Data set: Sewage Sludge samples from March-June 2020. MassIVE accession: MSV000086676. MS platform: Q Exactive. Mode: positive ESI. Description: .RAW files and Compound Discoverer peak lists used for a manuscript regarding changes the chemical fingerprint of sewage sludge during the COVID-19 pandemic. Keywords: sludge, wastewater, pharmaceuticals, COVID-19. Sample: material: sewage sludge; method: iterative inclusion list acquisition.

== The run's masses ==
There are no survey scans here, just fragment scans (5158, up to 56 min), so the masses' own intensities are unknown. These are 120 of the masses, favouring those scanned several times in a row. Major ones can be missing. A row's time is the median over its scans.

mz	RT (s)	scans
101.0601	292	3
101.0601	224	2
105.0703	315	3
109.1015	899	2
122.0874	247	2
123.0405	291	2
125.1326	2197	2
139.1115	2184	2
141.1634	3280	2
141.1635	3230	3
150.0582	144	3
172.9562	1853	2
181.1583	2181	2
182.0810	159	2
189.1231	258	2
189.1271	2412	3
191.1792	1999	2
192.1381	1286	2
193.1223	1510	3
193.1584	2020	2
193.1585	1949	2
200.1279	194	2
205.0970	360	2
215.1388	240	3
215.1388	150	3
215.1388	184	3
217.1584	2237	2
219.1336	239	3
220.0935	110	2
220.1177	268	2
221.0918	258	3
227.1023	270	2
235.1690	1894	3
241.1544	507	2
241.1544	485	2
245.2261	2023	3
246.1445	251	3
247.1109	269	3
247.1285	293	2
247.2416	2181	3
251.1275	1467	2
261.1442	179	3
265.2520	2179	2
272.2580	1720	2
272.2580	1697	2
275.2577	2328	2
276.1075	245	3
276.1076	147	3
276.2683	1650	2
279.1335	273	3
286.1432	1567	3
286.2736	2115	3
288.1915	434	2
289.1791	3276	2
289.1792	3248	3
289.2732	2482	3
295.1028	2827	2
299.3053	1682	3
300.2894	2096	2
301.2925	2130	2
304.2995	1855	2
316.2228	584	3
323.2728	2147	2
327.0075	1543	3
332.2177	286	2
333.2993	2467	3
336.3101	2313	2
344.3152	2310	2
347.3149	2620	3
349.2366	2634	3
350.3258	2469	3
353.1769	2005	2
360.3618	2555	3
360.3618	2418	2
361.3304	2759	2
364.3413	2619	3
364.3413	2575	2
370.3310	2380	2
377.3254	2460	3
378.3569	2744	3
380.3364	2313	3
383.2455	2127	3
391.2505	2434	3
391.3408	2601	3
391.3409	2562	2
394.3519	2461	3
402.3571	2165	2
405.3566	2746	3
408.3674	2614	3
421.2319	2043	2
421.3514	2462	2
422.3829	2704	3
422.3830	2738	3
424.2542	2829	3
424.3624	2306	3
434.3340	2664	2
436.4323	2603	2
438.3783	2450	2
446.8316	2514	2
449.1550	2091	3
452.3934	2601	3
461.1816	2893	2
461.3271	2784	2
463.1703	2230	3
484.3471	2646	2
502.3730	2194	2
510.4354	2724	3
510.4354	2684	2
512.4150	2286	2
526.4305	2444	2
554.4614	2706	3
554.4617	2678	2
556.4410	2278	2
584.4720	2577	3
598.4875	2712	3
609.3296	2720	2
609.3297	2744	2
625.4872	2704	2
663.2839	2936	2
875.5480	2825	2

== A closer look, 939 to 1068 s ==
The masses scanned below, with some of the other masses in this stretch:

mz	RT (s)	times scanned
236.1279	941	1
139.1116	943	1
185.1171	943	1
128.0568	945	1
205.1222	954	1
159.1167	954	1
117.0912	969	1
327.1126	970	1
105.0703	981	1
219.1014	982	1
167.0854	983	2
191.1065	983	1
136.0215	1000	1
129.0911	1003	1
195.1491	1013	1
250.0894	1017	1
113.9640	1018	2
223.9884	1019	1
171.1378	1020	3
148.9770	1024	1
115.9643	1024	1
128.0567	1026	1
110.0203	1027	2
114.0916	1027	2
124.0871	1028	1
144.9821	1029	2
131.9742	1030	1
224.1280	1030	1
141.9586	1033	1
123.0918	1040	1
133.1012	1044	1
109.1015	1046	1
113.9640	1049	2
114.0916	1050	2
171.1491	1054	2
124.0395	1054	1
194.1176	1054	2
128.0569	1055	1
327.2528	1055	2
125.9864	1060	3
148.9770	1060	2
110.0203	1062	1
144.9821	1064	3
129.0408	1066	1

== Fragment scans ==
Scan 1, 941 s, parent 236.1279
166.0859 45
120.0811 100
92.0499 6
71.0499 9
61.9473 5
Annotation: Tentatively Phe-C4:0, CCCC(=O)NC(Cc1ccccc1)C(=O)O (C13H17NO3, [M+H]+). Class: Carboxylic acids and derivatives.
Ranked candidates for C13H17NO3 [M+H]+: Phe-C4:0, CCCC(=O)NC(Cc1ccccc1)C(=O)O, p=53% | 2-(2-methylpropanoylamino)-3-phenylpropanoic acid, CC(C)C(=O)NC(Cc1ccccc1)C(=O)O, p=18% | none of these, p=29%
Annotated peaks: 166.0859 = C9H12NO2+ | 120.0811 = C8H10N+ | 92.0499 = C6H6N+ | 71.0499 = C4H7O+

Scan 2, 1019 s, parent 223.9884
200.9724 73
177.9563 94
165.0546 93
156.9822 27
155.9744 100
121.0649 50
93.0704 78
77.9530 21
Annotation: No annotation.

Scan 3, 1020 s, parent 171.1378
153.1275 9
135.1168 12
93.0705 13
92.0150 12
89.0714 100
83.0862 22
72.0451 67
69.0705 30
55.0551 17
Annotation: C10H19O2+; most likely C10H18O2 as [M+H]+. No structure assigned.

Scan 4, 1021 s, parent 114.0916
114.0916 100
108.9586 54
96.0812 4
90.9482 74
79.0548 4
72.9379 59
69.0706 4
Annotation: Ion formula probably C6H12NO+. Some main peaks are unassigned, so the spectrum may be mixed.

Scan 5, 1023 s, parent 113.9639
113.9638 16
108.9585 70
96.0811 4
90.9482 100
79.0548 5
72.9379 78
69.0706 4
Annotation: Reads as iron adduct ion (FeC2H4NO+).

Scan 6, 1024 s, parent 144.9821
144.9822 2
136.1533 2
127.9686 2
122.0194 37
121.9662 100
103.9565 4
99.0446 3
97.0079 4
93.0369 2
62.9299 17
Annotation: Reads as inorganic or metal-containing ion.

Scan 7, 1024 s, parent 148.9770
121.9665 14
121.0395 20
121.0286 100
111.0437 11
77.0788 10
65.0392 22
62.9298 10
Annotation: Neutral losses: HCN to 121.9665.

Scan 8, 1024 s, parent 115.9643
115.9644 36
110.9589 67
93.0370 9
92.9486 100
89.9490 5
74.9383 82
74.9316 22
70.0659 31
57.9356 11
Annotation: Reads as inorganic or metal-containing ion.

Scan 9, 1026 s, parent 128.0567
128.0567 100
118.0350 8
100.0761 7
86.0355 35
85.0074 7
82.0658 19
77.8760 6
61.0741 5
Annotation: Composition C3H6N5O+; not identified further. A better scan would help confirm this.

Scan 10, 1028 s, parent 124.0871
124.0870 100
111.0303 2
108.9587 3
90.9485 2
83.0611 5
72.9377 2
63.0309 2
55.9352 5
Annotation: Ion formula probably C6H10N3+.

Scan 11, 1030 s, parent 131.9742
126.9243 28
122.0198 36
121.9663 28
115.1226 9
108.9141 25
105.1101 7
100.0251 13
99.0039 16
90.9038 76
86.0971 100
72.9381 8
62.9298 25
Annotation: Reads as inorganic or metal-containing ion. A better scan would help confirm this.

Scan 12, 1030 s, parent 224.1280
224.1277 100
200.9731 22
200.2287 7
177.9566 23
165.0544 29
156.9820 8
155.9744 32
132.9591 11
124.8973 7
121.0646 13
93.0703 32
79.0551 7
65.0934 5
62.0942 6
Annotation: Ion formula probably C12H18NO3+.

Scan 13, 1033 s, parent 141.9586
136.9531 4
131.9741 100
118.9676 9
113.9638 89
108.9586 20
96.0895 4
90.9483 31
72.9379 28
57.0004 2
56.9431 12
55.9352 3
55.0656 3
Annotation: Reads as inorganic or metal-containing ion.

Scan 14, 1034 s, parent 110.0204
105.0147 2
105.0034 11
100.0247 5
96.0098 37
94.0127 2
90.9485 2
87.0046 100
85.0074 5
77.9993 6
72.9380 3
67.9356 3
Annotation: Reads as inorganic or metal-containing ion.

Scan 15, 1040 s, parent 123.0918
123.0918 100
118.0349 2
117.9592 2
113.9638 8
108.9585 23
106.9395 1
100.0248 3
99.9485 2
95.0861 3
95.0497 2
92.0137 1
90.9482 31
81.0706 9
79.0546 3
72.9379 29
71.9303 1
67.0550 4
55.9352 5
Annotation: Ion formula probably C7H11N2+. This spectrum alone may not be enough to confirm it.

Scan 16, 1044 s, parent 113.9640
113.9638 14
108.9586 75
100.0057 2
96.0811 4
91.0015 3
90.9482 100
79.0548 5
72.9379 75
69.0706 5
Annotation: Reads as iron adduct ion (FeC2H4NO+).

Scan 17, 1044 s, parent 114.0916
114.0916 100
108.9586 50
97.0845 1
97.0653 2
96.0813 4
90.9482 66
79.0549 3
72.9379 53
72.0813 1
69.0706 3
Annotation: Ion formula probably C6H12NO+. Some main peaks are unassigned, so the spectrum may be mixed.

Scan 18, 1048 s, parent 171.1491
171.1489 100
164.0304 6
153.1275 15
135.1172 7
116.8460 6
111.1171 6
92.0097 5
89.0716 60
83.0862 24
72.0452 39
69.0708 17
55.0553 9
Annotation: Tentatively 3-Cyclohexyl-1,1-dimethylurea, CN(C)C(=O)NC1CCCCC1 (C9H18N2O, [M+H]+).
Ranked candidates for C9H18N2O [M+H]+: 3-Cyclohexyl-1,1-dimethylurea, CN(C)C(=O)NC1CCCCC1, p=60% | none of these, p=40%
Annotated peaks: 171.1489 = C9H19N2O+ (precursor) | 111.1171 = C8H15+ | 89.0716 = C3H9N2O+ | 83.0862 = C6H11+ | 72.0452 = C3H6NO+ | 69.0708 = C5H9+ | 55.0553 = C4H7+

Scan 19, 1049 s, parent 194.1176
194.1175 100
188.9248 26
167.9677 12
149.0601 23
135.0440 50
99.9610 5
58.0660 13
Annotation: Tentatively (4-carboxyphenyl)methyl-trimethylazanium, C[N+](C)(C)Cc1ccc(C(=O)O)cc1 (C11H16NO2, [M]+).
Ranked candidates for C11H16NO2 [M]+: (4-carboxyphenyl)methyl-trimethylazanium, C[N+](C)(C)Cc1ccc(C(=O)O)cc1, p=63% | (3-carboxyphenyl)methyl-trimethylazanium, C[N+](C)(C)Cc1cccc(C(=O)O)c1, p=3% | none of these, p=34%
Annotated peaks: 194.1175 = C11H16NO2+ (precursor) | 149.0601 = C9H9O2+ | 135.0440 = C8H7O2+ | 58.0660 = C3H8N+

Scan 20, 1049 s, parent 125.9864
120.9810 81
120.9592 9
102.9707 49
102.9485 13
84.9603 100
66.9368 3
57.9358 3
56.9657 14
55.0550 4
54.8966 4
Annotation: Reads as inorganic or metal-containing ion.

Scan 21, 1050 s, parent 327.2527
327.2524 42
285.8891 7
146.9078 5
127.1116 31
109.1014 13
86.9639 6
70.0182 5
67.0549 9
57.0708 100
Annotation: Ion formula probably C19H35O4+.
Annotated peaks: 327.2524 = C19H35O4+ (precursor) | 127.1116 = C8H15O+ | 109.1014 = C8H13+ | 67.0549 = C5H7+ | 57.0708 = C4H9+

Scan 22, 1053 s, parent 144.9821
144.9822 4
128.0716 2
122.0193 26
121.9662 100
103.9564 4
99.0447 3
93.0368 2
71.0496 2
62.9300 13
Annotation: Reads as inorganic or metal-containing ion.

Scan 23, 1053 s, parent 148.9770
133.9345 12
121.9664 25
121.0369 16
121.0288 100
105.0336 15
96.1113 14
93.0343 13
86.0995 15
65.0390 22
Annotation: Neutral losses: HCN to 121.9664.

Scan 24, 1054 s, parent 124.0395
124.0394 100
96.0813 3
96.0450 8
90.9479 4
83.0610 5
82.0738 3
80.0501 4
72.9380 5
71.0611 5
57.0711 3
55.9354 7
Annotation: Ion formula probably C6H6NO2+. This spectrum alone may not be enough to confirm it.

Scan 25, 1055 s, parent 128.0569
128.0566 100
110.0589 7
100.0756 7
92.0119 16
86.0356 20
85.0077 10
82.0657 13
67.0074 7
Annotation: Composition C3H6N5O+; not identified further. A better scan would help confirm this.

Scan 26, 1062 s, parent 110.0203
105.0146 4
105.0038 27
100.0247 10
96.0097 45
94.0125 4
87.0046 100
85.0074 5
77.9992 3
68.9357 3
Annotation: Reads as inorganic or metal-containing ion.

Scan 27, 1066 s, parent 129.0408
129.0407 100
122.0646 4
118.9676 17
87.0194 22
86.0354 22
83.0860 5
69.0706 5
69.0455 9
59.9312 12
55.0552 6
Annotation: Tentatively Terbuthylazine-TP MT24 (LM1), Nc1nc(O)nc(O)n1 or a related isomer (C3H4N4O2, [M+H]+).

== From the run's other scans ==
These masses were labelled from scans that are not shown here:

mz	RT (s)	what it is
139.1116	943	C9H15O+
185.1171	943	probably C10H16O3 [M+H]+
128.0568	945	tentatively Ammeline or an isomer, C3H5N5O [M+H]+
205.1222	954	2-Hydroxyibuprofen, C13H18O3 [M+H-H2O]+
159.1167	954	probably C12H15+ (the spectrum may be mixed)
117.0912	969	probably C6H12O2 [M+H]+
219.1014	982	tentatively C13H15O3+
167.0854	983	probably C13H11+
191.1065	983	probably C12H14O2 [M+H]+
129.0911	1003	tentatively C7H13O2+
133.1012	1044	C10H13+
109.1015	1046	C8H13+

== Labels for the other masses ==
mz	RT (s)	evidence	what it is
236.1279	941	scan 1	tentatively Phe-C4:0, C13H17NO3 [M+H]+
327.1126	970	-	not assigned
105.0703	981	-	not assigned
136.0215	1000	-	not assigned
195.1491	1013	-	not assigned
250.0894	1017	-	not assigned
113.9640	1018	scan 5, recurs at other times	probably an iron adduct ion (perhaps background, or a peak's tail)
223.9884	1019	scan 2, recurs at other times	not assigned (perhaps background, or a peak's tail)
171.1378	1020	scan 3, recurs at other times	probably C10H18O2 [M+H]+ (perhaps background, or a peak's tail)
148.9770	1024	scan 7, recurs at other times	not assigned (perhaps background, or a peak's tail)
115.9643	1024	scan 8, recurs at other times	probably an inorganic or metal-containing ion (perhaps background, or a peak's tail)
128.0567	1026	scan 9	probably C3H6N5O+
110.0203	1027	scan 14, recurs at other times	probably an inorganic or metal-containing ion (perhaps background, or a peak's tail)
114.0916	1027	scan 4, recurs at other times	tentatively C6H12NO+ (the spectrum may be mixed) (perhaps background, or a peak's tail)
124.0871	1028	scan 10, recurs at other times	tentatively C6H10N3+ (perhaps background, or a peak's tail)
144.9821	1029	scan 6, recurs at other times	probably an inorganic or metal-containing ion (perhaps background, or a peak's tail)
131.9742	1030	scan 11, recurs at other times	probably an inorganic or metal-containing ion (perhaps background, or a peak's tail)
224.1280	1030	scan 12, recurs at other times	tentatively C12H18NO3+ (perhaps background, or a peak's tail)
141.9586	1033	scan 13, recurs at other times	probably an inorganic or metal-containing ion (perhaps background, or a peak's tail)
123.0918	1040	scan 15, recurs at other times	tentatively C7H11N2+ (perhaps background, or a peak's tail)
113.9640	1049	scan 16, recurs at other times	probably an iron adduct ion (perhaps background, or a peak's tail)
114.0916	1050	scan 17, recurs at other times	tentatively C6H12NO+ (the spectrum may be mixed) (perhaps background, or a peak's tail)
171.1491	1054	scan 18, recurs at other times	tentatively 3-Cyclohexyl-1,1-dimethylurea, C9H18N2O [M+H]+ (perhaps background, or a peak's tail)
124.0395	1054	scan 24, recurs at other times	tentatively C6H6NO2+ (perhaps background, or a peak's tail)
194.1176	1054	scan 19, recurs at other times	tentatively (4-carboxyphenyl)methyl-trimethylazanium, C11H16NO2 [M]+, usually a lab contaminant (perhaps background, or a peak's tail)
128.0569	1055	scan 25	probably C3H6N5O+
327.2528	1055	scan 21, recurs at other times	tentatively C19H35O4+ (perhaps background, or a peak's tail)
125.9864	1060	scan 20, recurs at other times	probably an inorganic or metal-containing ion (perhaps background, or a peak's tail)
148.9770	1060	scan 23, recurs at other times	not assigned (perhaps background, or a peak's tail)
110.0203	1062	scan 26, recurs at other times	probably an inorganic or metal-containing ion (perhaps background, or a peak's tail)
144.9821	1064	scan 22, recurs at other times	probably an inorganic or metal-containing ion (perhaps background, or a peak's tail)
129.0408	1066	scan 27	tentatively Terbuthylazine-TP MT24 (LM1) or an isomer, C3H4N4O2 [M+H]+